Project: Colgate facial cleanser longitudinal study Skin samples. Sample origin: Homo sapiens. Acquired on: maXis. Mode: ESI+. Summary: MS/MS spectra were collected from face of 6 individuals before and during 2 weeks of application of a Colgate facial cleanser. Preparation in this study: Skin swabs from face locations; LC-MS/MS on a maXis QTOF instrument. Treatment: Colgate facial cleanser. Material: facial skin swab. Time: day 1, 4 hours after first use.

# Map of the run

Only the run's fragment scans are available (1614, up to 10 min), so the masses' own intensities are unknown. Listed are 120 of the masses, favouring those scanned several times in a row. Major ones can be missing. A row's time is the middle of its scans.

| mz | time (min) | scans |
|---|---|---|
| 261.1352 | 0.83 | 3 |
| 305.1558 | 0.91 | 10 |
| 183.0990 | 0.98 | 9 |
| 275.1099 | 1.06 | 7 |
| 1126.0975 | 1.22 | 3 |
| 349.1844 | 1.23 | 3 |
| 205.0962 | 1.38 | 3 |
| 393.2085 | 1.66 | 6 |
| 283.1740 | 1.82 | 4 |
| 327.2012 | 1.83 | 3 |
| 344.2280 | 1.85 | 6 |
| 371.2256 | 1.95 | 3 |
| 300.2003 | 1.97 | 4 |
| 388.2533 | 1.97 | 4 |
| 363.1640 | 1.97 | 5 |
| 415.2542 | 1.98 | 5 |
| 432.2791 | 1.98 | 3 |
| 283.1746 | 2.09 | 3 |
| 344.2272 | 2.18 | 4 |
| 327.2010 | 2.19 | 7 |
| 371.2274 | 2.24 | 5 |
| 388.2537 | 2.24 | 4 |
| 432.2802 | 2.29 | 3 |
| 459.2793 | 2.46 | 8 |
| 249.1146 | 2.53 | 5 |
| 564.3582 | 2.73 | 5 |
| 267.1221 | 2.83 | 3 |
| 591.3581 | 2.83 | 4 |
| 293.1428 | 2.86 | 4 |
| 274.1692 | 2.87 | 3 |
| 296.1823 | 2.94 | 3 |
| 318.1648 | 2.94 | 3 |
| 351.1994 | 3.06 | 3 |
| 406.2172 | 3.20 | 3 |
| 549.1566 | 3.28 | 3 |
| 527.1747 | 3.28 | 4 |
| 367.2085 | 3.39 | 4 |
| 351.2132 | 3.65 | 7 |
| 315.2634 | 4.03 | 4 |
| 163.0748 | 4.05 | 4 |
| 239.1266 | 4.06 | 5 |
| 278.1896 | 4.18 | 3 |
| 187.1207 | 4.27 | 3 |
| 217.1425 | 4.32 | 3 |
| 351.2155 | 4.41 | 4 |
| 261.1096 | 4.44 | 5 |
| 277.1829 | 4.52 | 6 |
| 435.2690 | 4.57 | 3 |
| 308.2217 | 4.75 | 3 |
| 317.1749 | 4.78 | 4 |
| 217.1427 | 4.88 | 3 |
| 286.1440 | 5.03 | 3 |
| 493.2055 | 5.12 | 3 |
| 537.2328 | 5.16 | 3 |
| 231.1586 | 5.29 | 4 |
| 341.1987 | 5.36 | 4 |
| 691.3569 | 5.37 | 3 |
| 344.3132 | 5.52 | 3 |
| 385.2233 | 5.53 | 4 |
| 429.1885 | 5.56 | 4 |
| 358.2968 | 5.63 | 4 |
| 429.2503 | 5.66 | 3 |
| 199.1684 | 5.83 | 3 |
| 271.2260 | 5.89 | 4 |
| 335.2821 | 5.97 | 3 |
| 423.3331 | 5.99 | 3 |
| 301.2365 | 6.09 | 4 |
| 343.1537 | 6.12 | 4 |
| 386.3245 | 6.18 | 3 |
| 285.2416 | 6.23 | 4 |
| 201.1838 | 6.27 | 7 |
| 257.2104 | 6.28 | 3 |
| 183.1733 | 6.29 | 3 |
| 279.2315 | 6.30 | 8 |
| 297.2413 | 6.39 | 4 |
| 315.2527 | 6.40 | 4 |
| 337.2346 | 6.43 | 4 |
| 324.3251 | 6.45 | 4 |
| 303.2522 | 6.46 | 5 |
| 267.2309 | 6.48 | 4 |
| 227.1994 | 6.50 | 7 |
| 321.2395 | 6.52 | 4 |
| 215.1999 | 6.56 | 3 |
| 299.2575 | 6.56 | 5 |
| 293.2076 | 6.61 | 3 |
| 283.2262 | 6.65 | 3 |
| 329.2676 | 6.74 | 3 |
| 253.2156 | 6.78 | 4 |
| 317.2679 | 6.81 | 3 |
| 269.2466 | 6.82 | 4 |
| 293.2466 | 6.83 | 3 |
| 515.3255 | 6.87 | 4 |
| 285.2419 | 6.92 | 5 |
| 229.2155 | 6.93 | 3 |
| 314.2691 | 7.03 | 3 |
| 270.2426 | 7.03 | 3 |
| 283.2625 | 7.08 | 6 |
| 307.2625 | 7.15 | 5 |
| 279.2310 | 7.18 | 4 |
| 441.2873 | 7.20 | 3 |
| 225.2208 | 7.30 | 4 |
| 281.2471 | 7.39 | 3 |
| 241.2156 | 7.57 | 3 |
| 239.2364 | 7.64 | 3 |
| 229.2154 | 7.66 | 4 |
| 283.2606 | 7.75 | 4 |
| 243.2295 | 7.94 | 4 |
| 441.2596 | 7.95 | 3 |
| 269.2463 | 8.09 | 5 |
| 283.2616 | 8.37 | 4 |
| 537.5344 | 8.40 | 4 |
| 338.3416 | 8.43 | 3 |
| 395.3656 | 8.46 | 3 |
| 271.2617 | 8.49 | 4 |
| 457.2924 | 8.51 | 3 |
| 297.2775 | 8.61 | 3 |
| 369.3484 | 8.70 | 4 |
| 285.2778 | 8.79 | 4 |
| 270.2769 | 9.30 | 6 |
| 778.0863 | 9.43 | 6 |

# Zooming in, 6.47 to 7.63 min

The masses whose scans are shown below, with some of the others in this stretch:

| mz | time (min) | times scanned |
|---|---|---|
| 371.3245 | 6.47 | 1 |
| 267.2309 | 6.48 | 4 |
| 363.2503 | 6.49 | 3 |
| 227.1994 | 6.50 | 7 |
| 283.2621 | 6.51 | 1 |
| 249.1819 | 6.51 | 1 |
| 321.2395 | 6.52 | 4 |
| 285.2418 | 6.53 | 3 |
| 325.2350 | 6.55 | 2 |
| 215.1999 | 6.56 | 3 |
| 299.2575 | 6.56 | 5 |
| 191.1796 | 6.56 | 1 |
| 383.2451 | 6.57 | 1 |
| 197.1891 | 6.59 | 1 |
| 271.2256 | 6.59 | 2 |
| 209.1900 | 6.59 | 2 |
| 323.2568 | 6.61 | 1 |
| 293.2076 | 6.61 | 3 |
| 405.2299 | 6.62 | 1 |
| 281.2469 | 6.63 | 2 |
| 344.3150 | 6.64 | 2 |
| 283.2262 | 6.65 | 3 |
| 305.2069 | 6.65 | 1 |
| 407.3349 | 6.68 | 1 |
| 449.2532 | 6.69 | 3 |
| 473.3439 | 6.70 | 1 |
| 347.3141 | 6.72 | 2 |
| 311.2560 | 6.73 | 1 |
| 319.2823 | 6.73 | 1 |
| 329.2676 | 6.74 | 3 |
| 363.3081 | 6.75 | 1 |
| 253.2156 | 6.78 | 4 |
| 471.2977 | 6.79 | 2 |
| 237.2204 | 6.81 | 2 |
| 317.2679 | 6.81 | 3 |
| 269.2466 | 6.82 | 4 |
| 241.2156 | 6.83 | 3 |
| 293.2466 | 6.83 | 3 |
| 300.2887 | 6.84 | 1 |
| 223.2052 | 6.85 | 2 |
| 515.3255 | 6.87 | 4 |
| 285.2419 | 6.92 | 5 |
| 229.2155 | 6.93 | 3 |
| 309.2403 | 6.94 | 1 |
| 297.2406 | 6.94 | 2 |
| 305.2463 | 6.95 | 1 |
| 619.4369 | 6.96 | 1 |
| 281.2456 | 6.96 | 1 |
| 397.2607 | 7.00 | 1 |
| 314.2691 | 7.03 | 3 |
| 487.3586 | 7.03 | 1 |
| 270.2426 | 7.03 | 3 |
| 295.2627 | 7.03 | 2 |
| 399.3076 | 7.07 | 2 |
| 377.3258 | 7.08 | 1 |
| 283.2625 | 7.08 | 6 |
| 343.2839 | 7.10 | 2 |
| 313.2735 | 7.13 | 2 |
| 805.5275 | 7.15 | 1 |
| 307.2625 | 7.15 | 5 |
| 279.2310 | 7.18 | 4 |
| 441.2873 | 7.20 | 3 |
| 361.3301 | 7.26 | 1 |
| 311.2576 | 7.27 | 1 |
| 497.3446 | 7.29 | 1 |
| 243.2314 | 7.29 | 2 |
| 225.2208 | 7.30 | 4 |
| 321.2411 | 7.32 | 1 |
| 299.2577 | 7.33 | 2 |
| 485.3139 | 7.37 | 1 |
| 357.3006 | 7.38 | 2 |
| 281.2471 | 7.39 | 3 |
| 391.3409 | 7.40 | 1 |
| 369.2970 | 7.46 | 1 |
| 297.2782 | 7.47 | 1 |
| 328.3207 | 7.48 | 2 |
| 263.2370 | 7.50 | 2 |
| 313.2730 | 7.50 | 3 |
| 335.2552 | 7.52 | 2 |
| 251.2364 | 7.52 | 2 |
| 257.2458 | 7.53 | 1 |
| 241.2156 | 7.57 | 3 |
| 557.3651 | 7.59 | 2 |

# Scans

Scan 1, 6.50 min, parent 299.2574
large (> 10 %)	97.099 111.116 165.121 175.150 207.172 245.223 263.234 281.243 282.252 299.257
The ion is C18H35O3+.

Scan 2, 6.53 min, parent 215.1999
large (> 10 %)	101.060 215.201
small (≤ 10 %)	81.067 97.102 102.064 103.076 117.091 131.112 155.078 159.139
Likely formula C13H26O2 ([M+H]+, ion C13H27O2+). A better scan would help confirm this.
Peak assignments: 97.102 C7H13+ (C6H14O2 lost); 101.060 C5H9O2+ (C8H18 lost); 103.076 C5H11O2+ (C8H16 lost); 117.091 C6H13O2+ (C7H14 lost); 215.201 C13H27O2+ precursor
Ranked candidates for C13H26O2 [M+H]+: Methyl laurate, CCCCCCCCCCCC(=O)OC: 23%; Undecyl acetate, CCCCCCCCCCCOC(C)=O: 5%; something else: 72%

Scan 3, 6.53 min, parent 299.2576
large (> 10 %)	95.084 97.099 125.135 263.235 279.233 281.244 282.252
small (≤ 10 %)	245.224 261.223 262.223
The ion is C18H35O3+. A better scan would help confirm this.

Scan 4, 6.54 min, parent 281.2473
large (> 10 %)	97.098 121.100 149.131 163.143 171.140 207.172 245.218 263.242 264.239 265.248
Not annotated.

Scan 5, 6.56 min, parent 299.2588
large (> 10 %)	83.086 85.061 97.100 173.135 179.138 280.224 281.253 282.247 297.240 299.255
Ion formula probably C18H35O3+. Some main peaks are unassigned, so the spectrum may be mixed.

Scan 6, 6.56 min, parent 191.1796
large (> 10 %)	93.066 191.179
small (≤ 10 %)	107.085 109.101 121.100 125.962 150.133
The ion is C14H23+. May be an in-source fragment.

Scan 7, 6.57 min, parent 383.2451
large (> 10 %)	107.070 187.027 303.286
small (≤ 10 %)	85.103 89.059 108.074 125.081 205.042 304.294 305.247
[M+H]+ of C18H38O6S; a weak lead is 2-(2-tetradecoxyethoxy)ethyl hydrogen sulfate, CCCCCCCCCCCCCCOCCOCCOS(=O)(=O)O or something close to it. A better scan would help confirm this.
Peak assignments: 89.059 C4H9O2+; 107.070 C4H11O3+; 187.027 C4H11O6S+ (C14H28 lost)

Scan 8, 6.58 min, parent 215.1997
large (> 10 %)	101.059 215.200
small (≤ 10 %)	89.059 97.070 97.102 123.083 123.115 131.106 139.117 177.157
Likely formula C13H26O2 ([M+H]+, ion C13H27O2+).
Peak assignments: 97.102 C7H13+ (C6H14O2 lost); 101.059 C5H9O2+ (C8H18 lost); 131.106 C7H15O2+ (C6H12 lost); 215.200 C13H27O2+ precursor
Ranked candidates for C13H26O2 [M+H]+: Undecyl acetate, CCCCCCCCCCCOC(C)=O: 38%; hexyl heptanoate, CCCCCCOC(=O)CCCCCC: 7%; Nonyl 2-methylpropanoate, CCCCCCCCCOC(=O)C(C)C: 6%; something else: 49%

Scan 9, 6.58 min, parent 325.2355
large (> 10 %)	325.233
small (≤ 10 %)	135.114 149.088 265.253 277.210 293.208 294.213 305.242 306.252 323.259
Mass differences fit CH4O to 293.208.

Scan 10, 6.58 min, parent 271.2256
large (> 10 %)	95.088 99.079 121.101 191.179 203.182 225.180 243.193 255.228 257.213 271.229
Ion formula probably C16H31O3+.
Peak assignments: 121.101 C9H13+; 191.179 C14H23+; 243.193 C14H27O3+ (C2H4 lost); 257.213 C15H29O3+ (CH2 lost); 271.229 C16H31O3+ precursor

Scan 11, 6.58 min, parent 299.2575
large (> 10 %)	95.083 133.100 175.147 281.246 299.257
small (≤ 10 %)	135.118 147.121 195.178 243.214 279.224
The ion is C18H35O3+.

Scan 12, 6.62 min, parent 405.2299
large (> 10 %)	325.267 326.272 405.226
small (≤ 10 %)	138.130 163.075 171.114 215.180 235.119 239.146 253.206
Comes out with scan 7, and the two masses fit one molecule, C18H38O6S, as [M+H]+ there and [M+Na]+ here. That would make the ion C18H38NaO6S+.

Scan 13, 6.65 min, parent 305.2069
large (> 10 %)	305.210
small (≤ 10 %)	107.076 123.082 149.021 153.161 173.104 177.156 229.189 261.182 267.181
Ion formula probably C17H30NaO3+. Another ion of the same compound would help confirm this.

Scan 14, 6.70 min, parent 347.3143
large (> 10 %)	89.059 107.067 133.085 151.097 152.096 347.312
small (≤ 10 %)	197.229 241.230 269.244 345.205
Likely formula C20H42O4 ([M+H]+, ion C20H43O4+). Class: Organooxygen compounds.
Peak assignments: 151.097 C6H15O4+ (C14H28 lost); 347.312 C20H43O4+ precursor
Ranked candidates for C20H42O4 [M+H]+: 2-[2-(2-tetradecoxyethoxy)ethoxy]ethanol, CCCCCCCCCCCCCCOCCOCCOCCO: 38%; 2-[2-(2-tetradecan-5-yloxyethoxy)ethoxy]ethanol, CCCCCCCCCC(CCCC)OCCOCCOCCO: 3%; 2-[2-(2-tetradecan-7-yloxyethoxy)ethoxy]ethanol, CCCCCCCC(CCCCCC)OCCOCCOCCO: 3%; something else: 56%

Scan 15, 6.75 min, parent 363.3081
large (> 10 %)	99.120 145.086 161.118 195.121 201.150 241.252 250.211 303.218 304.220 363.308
The ion is C20H43O5+. A better scan would help confirm this. Some main peaks are unassigned, so the spectrum may be mixed.

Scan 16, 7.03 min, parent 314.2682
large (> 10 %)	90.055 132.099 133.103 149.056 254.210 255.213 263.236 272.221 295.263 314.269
Likely formula C18H35NO3 ([M+H]+, ion C18H36NO3+). A better scan would help confirm this.
Peak assignments: 90.055 C3H8NO2+; 254.210 C15H28NO2+ (C3H8O lost); 272.221 C15H30NO3+ (C3H6 lost); 314.269 C18H36NO3+ precursor

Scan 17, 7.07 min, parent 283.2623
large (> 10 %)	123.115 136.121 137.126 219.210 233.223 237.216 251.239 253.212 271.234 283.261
Ion formula probably C18H35O2+. Some main peaks are unassigned, so the spectrum may be mixed.

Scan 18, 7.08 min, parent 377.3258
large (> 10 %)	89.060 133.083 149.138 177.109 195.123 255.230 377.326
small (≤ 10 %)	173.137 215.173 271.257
Likely formula C21H44O5 ([M+H]+, ion C21H45O5+).
Peak assignments: 195.123 C8H19O5+ (C13H26 lost); 377.326 C21H45O5+ precursor
Ranked candidates for C21H44O5 [M+H]+: 2-[2-[2-(2-tridecoxyethoxy)ethoxy]ethoxy]ethanol, CCCCCCCCCCCCCOCCOCCOCCOCCO: 37%; 1-[2-[2-[2-(2-pentoxyethoxy)ethoxy]ethoxy]ethoxy]octane, CCCCCCCCOCCOCCOCCOCCOCCCCC: 5%; 1-[2-[2-[2-(2-hexoxyethoxy)ethoxy]ethoxy]ethoxy]heptane, CCCCCCCOCCOCCOCCOCCOCCCCCC: 4%; 2-[2-[2-(2-tridecan-6-yloxyethoxy)ethoxy]ethoxy]ethanol, CCCCCCCC(CCCCC)OCCOCCOCCOCCO: 4%; something else: 50%

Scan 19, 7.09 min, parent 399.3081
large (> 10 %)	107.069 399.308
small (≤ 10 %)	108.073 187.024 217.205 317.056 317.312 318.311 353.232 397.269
Appears at about the same time as scan 18, and the two masses fit one molecule, C21H44O5, as [M+H]+ there and [M+Na]+ here. So this ion is probably C21H44NaO5+.
Peak assignments: 107.069 C4H11O3+; 399.308 C21H44NaO5+ precursor

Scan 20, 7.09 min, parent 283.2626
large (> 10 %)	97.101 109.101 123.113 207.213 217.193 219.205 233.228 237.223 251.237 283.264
The ion is C18H35O2+. A better scan would help confirm this.

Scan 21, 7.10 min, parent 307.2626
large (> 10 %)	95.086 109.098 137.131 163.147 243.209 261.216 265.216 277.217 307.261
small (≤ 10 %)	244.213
Probably FA 18:3 ethyl ester, C20H34O2, as [M+H]+.

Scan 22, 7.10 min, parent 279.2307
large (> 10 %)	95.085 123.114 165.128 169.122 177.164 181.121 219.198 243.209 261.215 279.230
The ion is C18H31O2+.

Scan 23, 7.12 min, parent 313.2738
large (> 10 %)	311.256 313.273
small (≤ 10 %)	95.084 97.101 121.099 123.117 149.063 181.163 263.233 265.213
Ion formula probably C19H37O3+.

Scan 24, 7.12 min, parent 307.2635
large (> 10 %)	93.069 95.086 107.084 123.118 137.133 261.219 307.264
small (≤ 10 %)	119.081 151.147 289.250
Tentatively the lipid FA 18:3 ethyl ester (C20H34O2, [M+H]+).
Peak assignments: 93.069 C7H9+; 95.086 C7H11+; 107.084 C8H11+; 137.133 C10H17+ (C10H18O2 lost); 151.147 C11H19+ (C9H16O2 lost); 261.219 C18H29O+ (C2H6O lost); 289.250 C20H33O+ (H2O lost); 307.264 C20H35O2+ precursor

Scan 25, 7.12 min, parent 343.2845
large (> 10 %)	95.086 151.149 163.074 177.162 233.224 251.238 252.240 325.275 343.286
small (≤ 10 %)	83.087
Tentatively the lipid MG 17:1 (C20H38O4, [M+H]+). A better scan would help confirm this.
Peak assignments: 95.086 C7H11+; 251.238 C17H31O+ (C3H8O3 lost); 325.275 C20H37O3+ (H2O lost); 343.286 C20H39O4+ precursor

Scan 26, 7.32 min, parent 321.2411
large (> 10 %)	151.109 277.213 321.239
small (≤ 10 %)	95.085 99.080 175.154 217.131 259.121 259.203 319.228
The ion is C18H34NaO3+. Another ion of the same compound would help confirm this.
Peak assignments: 95.085 C7H11+; 99.080 C6H11O+; 151.109 C8H16NaO+ (C10H18O2 lost); 259.203 C16H28NaO+ (C2H6O2 lost); 277.213 C16H30NaO2+ (C2H4O lost); 321.239 C18H34NaO3+ precursor

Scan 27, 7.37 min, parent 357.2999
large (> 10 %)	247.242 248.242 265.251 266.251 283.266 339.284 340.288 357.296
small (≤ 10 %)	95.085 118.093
The ion is C21H41O4+. A better scan would help confirm this.
Peak assignments: 95.085 C7H11+; 247.242 C18H31+; 265.251 C18H33O+ (C3H8O3 lost); 357.296 C21H41O4+ precursor

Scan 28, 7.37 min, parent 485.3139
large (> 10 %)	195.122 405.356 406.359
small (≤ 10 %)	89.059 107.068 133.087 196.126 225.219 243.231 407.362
Likely formula C23H48O8S ([M+H]+, ion C23H49O8S+). Class: Organic sulfuric acids and derivatives.
Peak assignments: 133.087 C6H13O3+; 195.122 C8H19O5+; 225.219 C15H29O+; 243.231 C15H31O2+; 405.356 C23H49O5+ (SO3 lost)
Ranked candidates for C23H48O8S [M+H]+: CCCCCCCCCCCCCCCOCCOCCOCCOCCOS(=O)(=O)O: 52%; something else: 48%

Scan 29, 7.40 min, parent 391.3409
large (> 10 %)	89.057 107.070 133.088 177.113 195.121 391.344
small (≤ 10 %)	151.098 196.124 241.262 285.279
Likely formula C22H46O5 ([M+H]+, ion C22H47O5+). A better scan would help confirm this.
Peak assignments: 107.070 C4H11O3+; 195.121 C8H19O5+ (C14H28 lost); 285.279 C18H37O2+ (C4H10O3 lost); 391.344 C22H47O5+ precursor
Ranked candidates for C22H46O5 [M+H]+: 2-[2-[2-(2-tetradecoxyethoxy)ethoxy]ethoxy]ethanol, CCCCCCCCCCCCCCOCCOCCOCCOCCO: 47%; something else: 53%

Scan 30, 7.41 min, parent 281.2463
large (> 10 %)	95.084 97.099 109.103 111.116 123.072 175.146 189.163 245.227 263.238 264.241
The ion is C18H33O2+.
Peak assignments: 95.084 C7H11+ (C11H22O2 lost); 111.116 C8H15+ (C10H18O2 lost); 245.227 C18H29+ (2 H2O lost); 263.238 C18H31O+ (H2O lost)

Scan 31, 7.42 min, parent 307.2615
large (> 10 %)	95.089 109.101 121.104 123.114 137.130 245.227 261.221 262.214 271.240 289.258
Mass differences fit 2 H2O to 271.240, C2H6O to 261.221. Low-mass fragments fit 109.101 C8H13+.

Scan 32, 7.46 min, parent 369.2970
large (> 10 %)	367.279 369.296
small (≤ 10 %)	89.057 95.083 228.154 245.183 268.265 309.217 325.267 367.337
Ion formula probably C22H41O4+. A better scan would help confirm this.

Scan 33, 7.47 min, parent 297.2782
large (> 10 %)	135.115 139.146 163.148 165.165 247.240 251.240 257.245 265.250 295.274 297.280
Likely formula C19H36O2 ([M+H]+, ion C19H37O2+). Some main peaks are unassigned, so the spectrum may be mixed.

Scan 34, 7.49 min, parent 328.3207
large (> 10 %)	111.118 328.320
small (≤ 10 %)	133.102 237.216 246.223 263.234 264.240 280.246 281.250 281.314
The ion is C20H42NO2+.

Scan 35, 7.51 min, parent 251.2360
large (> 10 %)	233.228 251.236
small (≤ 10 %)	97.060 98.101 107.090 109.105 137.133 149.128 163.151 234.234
The ion is C17H31O+.

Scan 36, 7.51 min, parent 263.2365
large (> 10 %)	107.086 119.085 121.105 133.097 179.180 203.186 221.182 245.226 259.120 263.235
The ion is C18H31O+.

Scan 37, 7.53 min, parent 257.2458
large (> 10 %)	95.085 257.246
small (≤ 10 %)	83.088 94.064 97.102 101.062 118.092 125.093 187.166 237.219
Ion formula probably C16H33O2+.

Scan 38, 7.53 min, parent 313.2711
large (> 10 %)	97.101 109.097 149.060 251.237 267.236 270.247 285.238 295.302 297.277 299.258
The ion is C19H37O3+. A better scan would help confirm this. Some main peaks are unassigned, so the spectrum may be mixed.

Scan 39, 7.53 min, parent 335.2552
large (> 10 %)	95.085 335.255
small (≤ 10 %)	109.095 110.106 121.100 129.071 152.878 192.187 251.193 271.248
Ion formula probably C21H35O3+. A better scan would help confirm this.

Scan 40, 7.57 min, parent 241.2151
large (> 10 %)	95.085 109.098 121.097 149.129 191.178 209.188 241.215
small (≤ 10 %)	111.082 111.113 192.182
Ion formula probably C15H29O2+. A better scan would help confirm this.

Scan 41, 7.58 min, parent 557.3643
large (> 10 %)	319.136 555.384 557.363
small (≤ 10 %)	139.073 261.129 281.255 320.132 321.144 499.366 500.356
[M+Na]+ of C28H54O9; a weak lead is CCCCCCCCCCCCCCCC(=O)OCCOCCOCCOCCOCCOCC(=O)O or something close to it. A better scan would help confirm this.
Peak assignments: 139.073 C6H12NaO2+; 499.366 C28H51O7+; 557.363 C28H54NaO9+ precursor

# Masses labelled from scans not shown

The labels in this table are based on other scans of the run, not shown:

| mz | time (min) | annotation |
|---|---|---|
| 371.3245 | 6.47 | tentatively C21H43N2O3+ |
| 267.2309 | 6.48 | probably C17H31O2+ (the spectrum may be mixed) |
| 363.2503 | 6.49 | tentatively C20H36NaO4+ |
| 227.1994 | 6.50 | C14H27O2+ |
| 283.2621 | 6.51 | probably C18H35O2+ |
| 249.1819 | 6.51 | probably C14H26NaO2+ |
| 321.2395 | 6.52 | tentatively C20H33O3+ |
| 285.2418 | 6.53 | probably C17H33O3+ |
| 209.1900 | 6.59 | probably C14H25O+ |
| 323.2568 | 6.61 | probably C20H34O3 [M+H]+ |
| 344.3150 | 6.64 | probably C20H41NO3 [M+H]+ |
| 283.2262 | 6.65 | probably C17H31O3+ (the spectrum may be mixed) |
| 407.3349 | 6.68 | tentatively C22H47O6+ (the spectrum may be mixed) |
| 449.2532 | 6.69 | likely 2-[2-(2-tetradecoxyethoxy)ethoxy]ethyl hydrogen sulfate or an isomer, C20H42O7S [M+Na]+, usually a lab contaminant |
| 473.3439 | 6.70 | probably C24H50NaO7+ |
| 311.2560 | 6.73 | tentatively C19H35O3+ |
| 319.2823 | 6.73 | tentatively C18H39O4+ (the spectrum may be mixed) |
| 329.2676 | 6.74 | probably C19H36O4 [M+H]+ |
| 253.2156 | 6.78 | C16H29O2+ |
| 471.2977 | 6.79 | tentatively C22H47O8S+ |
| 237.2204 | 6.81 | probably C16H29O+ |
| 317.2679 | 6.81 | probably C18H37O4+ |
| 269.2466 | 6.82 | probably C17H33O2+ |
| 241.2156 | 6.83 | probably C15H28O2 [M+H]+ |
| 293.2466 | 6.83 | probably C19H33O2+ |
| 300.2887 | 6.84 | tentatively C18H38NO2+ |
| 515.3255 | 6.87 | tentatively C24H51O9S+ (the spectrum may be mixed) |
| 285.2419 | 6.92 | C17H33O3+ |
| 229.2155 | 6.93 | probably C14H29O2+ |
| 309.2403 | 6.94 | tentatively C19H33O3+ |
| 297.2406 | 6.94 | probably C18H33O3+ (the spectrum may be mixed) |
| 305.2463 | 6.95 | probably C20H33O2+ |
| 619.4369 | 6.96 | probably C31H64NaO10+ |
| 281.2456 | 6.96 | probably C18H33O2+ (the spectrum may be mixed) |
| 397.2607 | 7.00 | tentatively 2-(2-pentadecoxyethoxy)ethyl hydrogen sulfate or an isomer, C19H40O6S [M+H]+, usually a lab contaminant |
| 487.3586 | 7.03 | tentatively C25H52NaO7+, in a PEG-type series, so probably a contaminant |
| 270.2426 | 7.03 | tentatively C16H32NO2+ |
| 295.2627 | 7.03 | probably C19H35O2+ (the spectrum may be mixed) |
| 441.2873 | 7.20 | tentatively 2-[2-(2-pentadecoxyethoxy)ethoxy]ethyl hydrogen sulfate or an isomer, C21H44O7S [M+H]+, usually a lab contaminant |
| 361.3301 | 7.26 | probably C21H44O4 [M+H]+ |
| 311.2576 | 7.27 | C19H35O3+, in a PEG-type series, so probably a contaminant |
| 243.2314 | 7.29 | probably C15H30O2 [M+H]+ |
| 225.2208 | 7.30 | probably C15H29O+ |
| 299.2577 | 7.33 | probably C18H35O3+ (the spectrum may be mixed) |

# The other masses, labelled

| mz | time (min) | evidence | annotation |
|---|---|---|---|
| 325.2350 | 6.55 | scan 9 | unknown |
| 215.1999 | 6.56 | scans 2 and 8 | probably C13H26O2 [M+H]+ |
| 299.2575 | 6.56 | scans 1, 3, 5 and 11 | probably C18H35O3+ |
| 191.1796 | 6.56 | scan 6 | probably C14H23+ |
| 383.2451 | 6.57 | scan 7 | tentatively 2-(2-tetradecoxyethoxy)ethyl hydrogen sulfate or an isomer, C18H38O6S [M+H]+, usually a lab contaminant |
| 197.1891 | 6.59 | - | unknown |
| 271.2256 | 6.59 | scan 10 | tentatively C16H31O3+ |
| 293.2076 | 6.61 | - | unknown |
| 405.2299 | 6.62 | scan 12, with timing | probably [M+Na]+ of the molecule that gives 383.2451 (C18H38O6S), usually a lab contaminant |
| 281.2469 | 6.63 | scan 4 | unknown |
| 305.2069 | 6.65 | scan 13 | tentatively C17H30NaO3+ |
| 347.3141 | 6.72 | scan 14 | probably C20H42O4 [M+H]+ |
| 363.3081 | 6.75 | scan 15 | probably C20H43O5+ (the spectrum may be mixed) |
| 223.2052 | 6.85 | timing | probably [M+H-H2O]+ of the molecule that gives 241.2156 (C15H28O2) |
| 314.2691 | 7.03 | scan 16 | probably C18H35NO3 [M+H]+ |
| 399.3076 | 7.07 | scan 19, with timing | probably [M+Na]+ of the molecule that gives 377.3258 (C21H44O5) |
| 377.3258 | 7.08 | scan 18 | probably C21H44O5 [M+H]+ |
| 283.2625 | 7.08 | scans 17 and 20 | tentatively C18H35O2+ (the spectrum may be mixed) |
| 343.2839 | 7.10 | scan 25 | tentatively MG 17:1, C20H38O4 [M+H]+ |
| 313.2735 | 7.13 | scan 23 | tentatively C19H37O3+ |
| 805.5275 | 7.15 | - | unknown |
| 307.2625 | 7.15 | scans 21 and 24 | likely FA 18:3 ethyl ester, C20H34O2 [M+H]+ |
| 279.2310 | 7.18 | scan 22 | probably C18H31O2+ |
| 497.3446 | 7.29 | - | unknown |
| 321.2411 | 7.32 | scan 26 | probably C18H34NaO3+ |
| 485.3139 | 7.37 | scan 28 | probably C23H48O8S [M+H]+ |
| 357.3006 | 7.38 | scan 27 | probably C21H41O4+ |
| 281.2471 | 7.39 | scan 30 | C18H33O2+ |
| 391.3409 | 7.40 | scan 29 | probably C22H46O5 [M+H]+ |
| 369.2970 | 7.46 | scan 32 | tentatively C22H41O4+ |
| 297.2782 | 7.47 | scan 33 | probably C19H36O2 [M+H]+ (the spectrum may be mixed) |
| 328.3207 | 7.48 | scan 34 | probably C20H42NO2+ |
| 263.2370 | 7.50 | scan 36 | probably C18H31O+ |
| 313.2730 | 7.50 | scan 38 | probably C19H37O3+ (the spectrum may be mixed) |
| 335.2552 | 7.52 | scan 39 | tentatively C21H35O3+ |
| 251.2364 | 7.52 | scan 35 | probably C17H31O+ |
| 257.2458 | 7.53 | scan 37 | tentatively C16H33O2+ |
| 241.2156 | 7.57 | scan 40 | tentatively C15H29O2+ |
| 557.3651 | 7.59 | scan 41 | tentatively CCCCCCCCCCCCCCCC(=O)OCCOCCOCCOCCOCCOCC(=O)O or an isomer, C28H54O9 [M+Na]+, usually a lab contaminant |

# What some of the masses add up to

- At 6.57 min, 2 masses probably come from one molecule, tentatively 2-(2-tetradecoxyethoxy)ethyl hydrogen sulfate or an isomer (C18H38O6S), usually a lab contaminant: 383.2451 [M+H]+ and 405.2299 [M+Na]+.
- At 6.83 min, 2 masses probably come from one molecule, C15H28O2: 241.2156 [M+H]+ and 223.2052 [M+H-H2O]+.
- At 7.08 min, 2 masses probably come from one molecule, C21H44O5: 377.3258 [M+H]+ and 399.3076 [M+Na]+.